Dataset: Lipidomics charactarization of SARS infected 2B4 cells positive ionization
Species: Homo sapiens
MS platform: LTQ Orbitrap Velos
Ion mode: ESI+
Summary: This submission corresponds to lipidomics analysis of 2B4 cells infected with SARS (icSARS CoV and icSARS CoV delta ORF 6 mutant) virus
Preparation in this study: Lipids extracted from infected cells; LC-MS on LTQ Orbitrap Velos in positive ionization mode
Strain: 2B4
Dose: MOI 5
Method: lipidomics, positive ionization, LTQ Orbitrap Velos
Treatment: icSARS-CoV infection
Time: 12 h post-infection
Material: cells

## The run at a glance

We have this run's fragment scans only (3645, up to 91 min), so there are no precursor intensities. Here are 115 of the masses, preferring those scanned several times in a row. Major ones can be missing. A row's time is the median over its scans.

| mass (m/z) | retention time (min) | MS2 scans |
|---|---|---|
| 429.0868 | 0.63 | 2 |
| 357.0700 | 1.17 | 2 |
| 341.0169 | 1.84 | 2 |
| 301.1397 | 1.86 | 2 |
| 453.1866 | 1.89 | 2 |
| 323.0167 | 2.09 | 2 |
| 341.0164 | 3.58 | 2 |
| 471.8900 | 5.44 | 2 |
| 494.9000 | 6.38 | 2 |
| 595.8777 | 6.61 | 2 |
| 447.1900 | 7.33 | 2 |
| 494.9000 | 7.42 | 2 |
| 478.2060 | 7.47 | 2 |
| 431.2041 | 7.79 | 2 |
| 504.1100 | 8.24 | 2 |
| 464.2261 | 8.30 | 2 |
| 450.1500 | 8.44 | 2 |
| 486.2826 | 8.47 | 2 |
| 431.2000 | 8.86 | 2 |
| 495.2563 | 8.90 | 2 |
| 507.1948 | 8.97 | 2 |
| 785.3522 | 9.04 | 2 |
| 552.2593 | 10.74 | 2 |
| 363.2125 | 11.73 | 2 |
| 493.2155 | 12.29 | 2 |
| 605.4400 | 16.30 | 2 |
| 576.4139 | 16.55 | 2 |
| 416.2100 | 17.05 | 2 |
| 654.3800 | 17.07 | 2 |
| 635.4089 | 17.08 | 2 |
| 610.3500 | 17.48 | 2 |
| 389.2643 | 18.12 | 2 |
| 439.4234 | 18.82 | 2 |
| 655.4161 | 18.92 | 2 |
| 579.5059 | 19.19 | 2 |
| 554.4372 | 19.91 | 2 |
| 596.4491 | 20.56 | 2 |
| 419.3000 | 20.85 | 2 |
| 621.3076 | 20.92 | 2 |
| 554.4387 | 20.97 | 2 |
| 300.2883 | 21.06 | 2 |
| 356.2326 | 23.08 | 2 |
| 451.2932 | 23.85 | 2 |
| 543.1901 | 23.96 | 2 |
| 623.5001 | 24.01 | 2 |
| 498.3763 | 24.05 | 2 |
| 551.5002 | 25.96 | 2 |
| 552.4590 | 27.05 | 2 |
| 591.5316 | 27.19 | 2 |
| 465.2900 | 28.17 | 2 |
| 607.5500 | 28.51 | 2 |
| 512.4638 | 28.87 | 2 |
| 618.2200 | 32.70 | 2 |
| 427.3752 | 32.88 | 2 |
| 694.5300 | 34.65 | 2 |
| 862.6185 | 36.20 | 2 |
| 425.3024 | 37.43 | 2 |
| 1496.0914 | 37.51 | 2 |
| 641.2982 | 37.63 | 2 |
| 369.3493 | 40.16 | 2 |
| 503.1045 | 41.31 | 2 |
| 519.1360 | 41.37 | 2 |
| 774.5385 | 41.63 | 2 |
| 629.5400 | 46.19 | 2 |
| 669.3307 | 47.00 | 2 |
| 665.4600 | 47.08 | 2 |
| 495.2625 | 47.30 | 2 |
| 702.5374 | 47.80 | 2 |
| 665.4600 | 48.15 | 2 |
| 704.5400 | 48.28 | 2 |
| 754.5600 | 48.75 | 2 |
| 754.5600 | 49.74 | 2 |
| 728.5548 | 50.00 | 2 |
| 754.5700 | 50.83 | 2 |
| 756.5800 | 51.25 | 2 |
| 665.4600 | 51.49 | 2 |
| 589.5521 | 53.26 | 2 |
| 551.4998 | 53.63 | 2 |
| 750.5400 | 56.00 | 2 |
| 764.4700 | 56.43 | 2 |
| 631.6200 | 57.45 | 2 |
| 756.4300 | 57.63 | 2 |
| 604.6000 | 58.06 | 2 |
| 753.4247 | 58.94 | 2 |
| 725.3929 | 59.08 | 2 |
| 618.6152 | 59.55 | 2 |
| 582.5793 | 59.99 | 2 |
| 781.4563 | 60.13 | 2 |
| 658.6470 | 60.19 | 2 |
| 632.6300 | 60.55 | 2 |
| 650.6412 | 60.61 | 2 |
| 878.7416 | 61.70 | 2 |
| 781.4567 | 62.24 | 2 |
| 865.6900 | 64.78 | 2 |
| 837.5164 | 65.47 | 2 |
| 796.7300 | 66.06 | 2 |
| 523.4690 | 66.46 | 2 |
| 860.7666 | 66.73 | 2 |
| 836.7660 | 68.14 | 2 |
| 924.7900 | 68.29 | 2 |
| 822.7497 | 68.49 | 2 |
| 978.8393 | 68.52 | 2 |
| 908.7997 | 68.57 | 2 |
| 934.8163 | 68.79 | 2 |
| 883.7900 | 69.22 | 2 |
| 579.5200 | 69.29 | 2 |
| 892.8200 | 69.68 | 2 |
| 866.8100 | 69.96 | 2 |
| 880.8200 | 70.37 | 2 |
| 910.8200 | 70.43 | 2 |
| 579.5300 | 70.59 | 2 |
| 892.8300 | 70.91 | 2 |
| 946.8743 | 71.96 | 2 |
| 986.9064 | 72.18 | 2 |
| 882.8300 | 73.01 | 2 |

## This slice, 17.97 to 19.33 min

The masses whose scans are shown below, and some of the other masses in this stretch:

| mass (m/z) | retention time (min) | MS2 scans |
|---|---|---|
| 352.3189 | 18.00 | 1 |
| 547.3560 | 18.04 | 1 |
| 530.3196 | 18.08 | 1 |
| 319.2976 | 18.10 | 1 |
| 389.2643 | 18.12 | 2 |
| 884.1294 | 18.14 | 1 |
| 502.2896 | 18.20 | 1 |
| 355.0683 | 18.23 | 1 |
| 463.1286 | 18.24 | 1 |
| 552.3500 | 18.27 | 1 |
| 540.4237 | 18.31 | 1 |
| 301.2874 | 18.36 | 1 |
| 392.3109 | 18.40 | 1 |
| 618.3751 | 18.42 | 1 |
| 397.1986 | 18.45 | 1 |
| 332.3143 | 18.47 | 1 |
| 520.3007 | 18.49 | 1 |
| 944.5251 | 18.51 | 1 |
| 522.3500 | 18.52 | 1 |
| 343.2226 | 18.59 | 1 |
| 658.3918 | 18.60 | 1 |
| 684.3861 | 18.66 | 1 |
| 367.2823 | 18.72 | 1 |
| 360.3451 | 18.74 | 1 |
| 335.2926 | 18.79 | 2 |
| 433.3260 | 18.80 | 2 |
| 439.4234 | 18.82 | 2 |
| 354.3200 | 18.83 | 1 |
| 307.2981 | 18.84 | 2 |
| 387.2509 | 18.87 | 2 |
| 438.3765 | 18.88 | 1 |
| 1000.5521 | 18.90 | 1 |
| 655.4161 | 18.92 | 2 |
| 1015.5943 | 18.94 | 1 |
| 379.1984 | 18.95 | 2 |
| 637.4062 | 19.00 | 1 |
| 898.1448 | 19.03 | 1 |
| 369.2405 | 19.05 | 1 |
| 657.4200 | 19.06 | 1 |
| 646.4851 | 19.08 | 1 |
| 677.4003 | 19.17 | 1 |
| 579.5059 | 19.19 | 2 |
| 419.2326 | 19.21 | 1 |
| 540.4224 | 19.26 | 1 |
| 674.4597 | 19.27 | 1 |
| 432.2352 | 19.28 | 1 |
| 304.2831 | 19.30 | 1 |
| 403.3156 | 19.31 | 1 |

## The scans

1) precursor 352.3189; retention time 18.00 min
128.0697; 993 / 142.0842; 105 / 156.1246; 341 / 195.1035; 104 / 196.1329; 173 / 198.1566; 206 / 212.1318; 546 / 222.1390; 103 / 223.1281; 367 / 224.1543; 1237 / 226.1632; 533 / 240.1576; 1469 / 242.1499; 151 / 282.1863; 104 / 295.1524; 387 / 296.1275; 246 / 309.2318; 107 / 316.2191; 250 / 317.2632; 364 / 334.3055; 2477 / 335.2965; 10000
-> Tentative composition C22H42NO2+.

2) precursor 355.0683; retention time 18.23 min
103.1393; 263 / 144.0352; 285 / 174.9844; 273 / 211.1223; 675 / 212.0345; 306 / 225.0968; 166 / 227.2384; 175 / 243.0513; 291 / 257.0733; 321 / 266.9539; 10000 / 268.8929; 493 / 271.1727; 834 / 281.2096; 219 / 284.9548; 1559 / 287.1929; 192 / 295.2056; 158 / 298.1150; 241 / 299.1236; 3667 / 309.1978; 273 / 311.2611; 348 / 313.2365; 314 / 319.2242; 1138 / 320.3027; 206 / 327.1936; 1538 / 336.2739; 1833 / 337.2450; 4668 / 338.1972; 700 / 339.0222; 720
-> Likely siloxane background ion. This scan alone may not settle the call. Estimated probability 0.93.

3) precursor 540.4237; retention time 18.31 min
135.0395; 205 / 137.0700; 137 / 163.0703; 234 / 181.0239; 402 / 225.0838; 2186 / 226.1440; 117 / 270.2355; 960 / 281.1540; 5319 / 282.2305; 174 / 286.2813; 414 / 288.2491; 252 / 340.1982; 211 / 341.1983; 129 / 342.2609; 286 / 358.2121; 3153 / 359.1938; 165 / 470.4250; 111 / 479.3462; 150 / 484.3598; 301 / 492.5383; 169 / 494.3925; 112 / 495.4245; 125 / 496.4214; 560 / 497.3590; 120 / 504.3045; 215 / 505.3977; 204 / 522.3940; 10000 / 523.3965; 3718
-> Tentative composition C31H58NO6+. This scan alone may not settle the call.

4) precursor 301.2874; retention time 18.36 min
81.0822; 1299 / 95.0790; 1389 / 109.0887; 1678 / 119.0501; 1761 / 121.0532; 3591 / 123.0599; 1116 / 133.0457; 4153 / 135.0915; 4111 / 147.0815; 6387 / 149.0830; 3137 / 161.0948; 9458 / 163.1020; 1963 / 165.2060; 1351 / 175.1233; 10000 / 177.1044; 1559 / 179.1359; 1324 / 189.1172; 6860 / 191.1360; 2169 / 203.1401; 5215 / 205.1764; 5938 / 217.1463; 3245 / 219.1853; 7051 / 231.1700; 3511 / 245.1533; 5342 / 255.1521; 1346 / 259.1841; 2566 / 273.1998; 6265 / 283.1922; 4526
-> The ion is C22H37+. This scan alone may not settle the call. Much of the strong signal is not assigned to this ion.

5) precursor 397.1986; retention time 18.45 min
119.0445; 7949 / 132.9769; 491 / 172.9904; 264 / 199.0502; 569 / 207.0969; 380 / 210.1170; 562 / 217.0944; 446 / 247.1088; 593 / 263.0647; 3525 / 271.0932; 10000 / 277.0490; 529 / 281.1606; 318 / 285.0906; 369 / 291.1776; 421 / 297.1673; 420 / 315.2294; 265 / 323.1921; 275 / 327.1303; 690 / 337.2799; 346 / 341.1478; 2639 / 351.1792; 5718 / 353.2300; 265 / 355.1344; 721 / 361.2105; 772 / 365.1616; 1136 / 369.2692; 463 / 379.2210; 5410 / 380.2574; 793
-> The ion is C24H29O5+. This scan alone may not settle the call. Much of the strong signal is not assigned to this ion.

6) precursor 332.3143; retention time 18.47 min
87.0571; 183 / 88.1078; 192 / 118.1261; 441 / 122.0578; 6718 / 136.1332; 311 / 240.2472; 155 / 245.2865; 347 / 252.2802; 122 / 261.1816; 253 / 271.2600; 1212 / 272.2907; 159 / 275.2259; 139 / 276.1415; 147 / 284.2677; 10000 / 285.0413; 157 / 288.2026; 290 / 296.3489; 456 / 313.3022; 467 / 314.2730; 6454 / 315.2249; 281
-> Tentative composition C19H42NO3+. This scan alone may not settle the call.

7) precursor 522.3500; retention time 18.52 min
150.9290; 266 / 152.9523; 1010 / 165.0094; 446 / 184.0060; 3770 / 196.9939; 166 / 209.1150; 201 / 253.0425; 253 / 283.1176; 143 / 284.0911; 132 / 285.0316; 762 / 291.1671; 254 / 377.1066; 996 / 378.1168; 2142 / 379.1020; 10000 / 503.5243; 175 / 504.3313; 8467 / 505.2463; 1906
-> Tentative composition C26H53NO7P+. This scan alone may not settle the call. Much of the strong signal is not assigned to this ion.

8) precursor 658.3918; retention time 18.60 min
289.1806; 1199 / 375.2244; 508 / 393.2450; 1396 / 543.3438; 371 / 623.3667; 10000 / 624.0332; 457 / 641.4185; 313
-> The ion is C37H56NO9+. This scan alone may not settle the call. Much of the strong signal is not assigned to this ion.

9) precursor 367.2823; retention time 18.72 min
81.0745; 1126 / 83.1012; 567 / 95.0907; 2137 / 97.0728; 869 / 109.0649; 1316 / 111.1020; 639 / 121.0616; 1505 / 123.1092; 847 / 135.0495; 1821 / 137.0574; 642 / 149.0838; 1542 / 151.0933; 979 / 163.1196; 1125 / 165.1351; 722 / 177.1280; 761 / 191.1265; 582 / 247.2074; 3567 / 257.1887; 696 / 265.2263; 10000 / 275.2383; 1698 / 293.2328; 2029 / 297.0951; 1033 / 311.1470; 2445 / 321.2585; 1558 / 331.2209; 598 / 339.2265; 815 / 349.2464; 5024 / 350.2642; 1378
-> Fragments with one fitting formula: 109.0649 C7H9O+. No formula scored well. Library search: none.

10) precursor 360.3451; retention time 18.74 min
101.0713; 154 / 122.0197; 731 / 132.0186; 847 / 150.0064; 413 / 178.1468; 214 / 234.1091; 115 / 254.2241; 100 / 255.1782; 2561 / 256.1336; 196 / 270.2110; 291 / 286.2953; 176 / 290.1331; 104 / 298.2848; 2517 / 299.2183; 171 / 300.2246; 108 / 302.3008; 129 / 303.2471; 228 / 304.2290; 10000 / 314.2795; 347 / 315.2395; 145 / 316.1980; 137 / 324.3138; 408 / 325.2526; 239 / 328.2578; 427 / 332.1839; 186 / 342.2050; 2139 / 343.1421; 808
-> Tentative composition C21H46NO3+. Much of the strong signal is not assigned to this ion.

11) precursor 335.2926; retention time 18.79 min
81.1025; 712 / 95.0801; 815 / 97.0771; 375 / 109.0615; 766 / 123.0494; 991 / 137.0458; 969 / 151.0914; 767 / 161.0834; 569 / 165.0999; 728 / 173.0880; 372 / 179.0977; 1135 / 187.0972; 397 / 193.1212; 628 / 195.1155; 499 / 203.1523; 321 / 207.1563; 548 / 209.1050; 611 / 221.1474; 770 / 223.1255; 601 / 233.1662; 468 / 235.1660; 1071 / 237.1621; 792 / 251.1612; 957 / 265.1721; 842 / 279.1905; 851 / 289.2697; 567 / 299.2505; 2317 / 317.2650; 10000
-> The ion is C22H39O2+. This scan alone may not settle the call. Much of the strong signal is not assigned to this ion.

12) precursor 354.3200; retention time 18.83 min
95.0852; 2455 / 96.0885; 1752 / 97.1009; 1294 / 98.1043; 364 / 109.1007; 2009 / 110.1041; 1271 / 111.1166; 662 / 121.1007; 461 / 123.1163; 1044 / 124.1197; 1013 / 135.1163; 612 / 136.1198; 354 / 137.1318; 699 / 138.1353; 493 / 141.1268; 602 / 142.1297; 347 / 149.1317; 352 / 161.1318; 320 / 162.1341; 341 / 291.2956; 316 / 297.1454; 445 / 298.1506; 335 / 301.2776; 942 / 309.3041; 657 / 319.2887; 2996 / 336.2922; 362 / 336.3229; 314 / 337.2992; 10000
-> Fragments with one fitting formula: 141.1268 C9H17O+, 137.1318 C10H17+, 135.1163 C10H15+, 123.1163 C9H15+, 111.1166 C8H15+, 109.1007 C8H13+, 97.1009 C7H13+, 95.0852 C7H11+. No formula scored well. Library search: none.

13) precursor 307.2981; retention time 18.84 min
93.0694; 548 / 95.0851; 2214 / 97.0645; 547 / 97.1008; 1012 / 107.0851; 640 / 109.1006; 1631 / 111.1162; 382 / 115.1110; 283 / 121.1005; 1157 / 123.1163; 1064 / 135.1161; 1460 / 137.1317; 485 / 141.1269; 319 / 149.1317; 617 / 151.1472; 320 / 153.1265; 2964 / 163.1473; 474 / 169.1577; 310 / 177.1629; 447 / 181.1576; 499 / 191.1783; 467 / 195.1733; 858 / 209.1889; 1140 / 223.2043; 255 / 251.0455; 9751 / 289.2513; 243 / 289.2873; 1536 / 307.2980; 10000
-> The ion is C21H39O+. Estimated probability 1.00.
Peak assignments:
- 93.0694 C7H9+
- 95.0851 C7H11+
- 97.0645 C6H9O+
- 97.1008 C7H13+
- 107.0851 C8H11+
- 109.1006 C8H13+ (C13H26O lost)
- 121.1005 C9H13+ (C12H26O lost)
- 123.1163 C9H15+ (C12H24O lost)
- 135.1161 C10H15+ (C11H24O lost)
- 137.1317 C10H17+ (C11H22O lost)
- 149.1317 C11H17+ (C10H22O lost)
- 153.1265 C10H17O+ (C11H22 lost)
- 163.1473 C12H19+ (C9H20O lost)
- 177.1629 C13H21+ (C8H18O lost)
- 181.1576 C12H21O+ (C9H18 lost)
- 191.1783 C14H23+ (C7H16O lost)
- 195.1733 C13H23O+ (C8H16 lost)
- 209.1889 C14H25O+ (C7H14 lost)
- 289.2873 C21H37+ (H2O lost)
- 307.2980 C21H39O+ precursor

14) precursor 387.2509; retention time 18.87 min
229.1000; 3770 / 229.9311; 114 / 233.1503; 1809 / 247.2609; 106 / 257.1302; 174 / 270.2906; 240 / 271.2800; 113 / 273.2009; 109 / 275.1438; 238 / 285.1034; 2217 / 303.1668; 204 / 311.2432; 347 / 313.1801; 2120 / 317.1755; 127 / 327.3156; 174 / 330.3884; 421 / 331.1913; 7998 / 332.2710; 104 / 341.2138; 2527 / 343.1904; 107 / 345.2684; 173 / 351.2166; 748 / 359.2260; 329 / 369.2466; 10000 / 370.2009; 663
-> Tentative composition C24H35O4+. This scan alone may not settle the call. Much of the strong signal is not assigned to this ion.

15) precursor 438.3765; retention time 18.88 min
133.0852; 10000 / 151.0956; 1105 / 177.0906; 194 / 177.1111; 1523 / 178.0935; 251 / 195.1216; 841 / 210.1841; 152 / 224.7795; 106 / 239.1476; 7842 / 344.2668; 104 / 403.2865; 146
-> Likely formula C23H48O6 ([M+NH4]+, ion C23H52NO6+). Estimated probability 0.92.
Peak assignments:
- 151.0956 C6H15O4+
- 195.1216 C8H19O5+
- 239.1476 C10H23O6+ (C13H29N lost)
Ranked candidates for C23H48O6 [M+NH4]+:
- 2-[2-[2-[2-(2-tridecoxyethoxy)ethoxy]ethoxy]ethoxy]ethanol, CCCCCCCCCCCCCOCCOCCOCCOCCOCCO (13%)
- CCCCCCCCCCCC(C)OCCOCCOCCOCCOCCO (in silico) (12%)
- none of these (75%)

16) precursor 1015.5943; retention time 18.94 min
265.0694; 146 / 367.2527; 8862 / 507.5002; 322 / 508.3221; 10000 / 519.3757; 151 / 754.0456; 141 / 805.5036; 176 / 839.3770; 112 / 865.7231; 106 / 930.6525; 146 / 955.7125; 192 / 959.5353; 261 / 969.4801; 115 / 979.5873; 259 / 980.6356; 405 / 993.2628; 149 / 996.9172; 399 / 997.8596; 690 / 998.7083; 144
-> A weak lead: PE 19:1, C24H46NO8P, [2M+H]+. Another ion of the same compound would help confirm this. Estimated probability 0.61.

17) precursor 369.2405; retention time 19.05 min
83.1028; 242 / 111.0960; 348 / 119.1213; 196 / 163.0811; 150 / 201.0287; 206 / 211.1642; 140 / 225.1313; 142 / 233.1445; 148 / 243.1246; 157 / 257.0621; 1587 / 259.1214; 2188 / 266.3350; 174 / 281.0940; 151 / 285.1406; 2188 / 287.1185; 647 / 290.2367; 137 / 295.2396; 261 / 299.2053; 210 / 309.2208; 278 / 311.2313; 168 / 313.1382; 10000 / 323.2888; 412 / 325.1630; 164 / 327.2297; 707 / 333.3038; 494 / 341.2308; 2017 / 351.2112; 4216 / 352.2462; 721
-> The ion is C24H33O3+. This scan alone may not settle the call. Much of the strong signal is not assigned to this ion.

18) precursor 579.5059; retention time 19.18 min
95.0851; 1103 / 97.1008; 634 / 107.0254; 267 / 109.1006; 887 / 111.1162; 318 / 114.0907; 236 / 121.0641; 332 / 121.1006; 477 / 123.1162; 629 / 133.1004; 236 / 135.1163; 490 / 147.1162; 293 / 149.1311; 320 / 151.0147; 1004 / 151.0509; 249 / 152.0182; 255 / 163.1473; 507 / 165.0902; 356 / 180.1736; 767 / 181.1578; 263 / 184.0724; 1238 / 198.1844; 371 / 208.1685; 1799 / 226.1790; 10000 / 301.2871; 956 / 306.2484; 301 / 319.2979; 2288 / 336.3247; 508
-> Candidate ion formulas, none certain: C35H67N2O4+, score 0.70. If C35H67N2O4+: fragments: 336.3247 C22H42NO+, 319.2979 C22H39O+, 301.2871 C22H37+, 226.1790 C13H24NO2+, 208.1685 C13H22NO+, 180.1736 C12H22N+, 163.1473 C12H19+, 135.1163 C10H15+, 123.1162 C9H15+, 121.1006 C9H13+, 109.1006 C8H13+, 97.1008 C7H13+, 95.0851 C7H11+. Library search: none.

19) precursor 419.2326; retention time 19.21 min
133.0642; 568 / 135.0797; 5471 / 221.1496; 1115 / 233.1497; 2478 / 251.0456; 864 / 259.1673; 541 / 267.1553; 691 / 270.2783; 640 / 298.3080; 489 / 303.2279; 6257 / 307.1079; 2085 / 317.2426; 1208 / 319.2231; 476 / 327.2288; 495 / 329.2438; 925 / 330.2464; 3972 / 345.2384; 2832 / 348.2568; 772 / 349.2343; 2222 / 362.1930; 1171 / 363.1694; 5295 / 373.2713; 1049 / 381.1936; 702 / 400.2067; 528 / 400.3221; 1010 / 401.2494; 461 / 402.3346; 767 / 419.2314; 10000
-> Likely formula C24H35O4P ([M+H]+, ion C24H36O4P+).

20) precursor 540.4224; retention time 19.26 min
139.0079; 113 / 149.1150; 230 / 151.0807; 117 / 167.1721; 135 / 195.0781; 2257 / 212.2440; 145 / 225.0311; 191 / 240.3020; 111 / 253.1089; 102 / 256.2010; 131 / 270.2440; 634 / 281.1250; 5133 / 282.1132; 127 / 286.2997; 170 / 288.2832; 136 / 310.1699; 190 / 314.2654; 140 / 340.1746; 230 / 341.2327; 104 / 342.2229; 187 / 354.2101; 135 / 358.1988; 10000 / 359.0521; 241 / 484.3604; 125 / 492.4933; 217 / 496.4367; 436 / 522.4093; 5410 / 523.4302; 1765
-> Tentative composition C31H58NO6+. This scan alone may not settle the call.

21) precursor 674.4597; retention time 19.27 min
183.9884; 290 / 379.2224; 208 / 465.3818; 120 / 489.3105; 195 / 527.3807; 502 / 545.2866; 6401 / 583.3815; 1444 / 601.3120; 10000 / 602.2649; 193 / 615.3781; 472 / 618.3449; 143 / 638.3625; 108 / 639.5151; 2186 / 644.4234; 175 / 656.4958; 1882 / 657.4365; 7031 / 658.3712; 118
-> Tentative composition C39H64NO8+. This scan alone may not settle the call. Much of the strong signal is not assigned to this ion.

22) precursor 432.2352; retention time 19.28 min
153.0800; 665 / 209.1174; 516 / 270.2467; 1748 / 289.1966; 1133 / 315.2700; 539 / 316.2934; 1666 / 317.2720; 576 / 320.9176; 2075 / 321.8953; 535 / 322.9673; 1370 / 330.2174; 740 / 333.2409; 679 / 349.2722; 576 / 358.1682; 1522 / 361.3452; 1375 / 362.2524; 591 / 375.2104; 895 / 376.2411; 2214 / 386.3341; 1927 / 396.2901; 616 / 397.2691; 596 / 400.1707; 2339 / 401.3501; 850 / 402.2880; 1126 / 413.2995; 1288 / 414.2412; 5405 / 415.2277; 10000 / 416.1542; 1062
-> Tentative composition C24H34NO6+. This scan alone may not settle the call. Much of the strong signal is not assigned to this ion.

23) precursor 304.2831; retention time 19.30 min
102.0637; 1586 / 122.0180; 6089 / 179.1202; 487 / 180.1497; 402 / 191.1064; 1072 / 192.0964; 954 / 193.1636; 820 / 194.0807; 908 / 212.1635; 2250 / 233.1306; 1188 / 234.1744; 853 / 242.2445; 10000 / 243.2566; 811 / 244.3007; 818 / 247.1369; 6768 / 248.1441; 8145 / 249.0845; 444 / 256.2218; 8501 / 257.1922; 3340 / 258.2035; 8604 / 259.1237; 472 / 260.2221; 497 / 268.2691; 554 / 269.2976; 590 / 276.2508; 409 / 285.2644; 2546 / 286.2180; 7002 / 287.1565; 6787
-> The ion is C17H38NO3+. This scan alone may not settle the call. Much of the strong signal is not assigned to this ion.

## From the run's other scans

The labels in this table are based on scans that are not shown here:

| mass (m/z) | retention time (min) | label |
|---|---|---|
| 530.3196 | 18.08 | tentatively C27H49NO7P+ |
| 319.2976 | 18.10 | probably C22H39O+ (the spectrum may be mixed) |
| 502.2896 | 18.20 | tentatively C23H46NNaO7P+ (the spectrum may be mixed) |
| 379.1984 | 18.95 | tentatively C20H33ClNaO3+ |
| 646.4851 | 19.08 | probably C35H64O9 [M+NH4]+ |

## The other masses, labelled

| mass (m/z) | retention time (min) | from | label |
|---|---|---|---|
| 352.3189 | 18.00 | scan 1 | tentatively C22H42NO2+ |
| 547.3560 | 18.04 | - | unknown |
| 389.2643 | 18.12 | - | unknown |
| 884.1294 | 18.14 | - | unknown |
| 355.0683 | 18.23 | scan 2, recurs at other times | probably a siloxane background ion (perhaps background, or a peak's tail) |
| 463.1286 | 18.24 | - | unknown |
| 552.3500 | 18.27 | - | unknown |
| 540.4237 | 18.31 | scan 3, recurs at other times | tentatively C31H58NO6+ (perhaps background, or a peak's tail) |
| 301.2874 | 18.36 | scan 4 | probably C22H37+ (the spectrum may be mixed) |
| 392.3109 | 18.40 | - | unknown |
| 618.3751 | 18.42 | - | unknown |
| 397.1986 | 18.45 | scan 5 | probably C24H29O5+ (the spectrum may be mixed) |
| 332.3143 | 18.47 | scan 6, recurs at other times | tentatively C19H42NO3+ (perhaps background, or a peak's tail) |
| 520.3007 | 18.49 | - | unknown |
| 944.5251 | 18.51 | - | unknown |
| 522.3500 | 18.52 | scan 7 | tentatively C26H53NO7P+ (the spectrum may be mixed) |
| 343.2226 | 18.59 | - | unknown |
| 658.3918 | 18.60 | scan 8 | probably C37H56NO9+ (the spectrum may be mixed) |
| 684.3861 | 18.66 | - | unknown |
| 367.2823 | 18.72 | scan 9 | unknown |
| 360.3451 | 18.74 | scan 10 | tentatively C21H46NO3+ (the spectrum may be mixed) |
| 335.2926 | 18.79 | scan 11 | probably C22H39O2+ (the spectrum may be mixed) |
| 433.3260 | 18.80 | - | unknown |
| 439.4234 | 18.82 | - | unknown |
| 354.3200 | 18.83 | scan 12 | unknown |
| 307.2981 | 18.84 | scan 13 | C21H39O+ |
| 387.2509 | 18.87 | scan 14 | tentatively C24H35O4+ (the spectrum may be mixed) |
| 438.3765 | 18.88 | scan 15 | probably C23H48O6 [M+NH4]+ |
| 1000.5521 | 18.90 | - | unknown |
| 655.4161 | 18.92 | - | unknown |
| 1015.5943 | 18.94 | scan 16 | tentatively PE 19:1, C24H46NO8P [2M+H]+ |
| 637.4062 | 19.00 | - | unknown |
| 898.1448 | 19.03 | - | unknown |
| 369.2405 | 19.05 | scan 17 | probably C24H33O3+ (the spectrum may be mixed) |
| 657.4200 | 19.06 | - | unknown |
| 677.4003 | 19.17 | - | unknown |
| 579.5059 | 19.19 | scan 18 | unknown |
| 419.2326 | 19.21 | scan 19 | probably C24H35O4P [M+H]+ |
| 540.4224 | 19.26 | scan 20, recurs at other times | tentatively C31H58NO6+ (perhaps background, or a peak's tail) |
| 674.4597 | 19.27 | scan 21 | tentatively C39H64NO8+ (the spectrum may be mixed) |
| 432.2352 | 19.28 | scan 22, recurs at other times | tentatively C24H34NO6+ (the spectrum may be mixed) (perhaps background, or a peak's tail) |
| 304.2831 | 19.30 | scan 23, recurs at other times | probably C17H38NO3+ (the spectrum may be mixed) (perhaps background, or a peak's tail) |
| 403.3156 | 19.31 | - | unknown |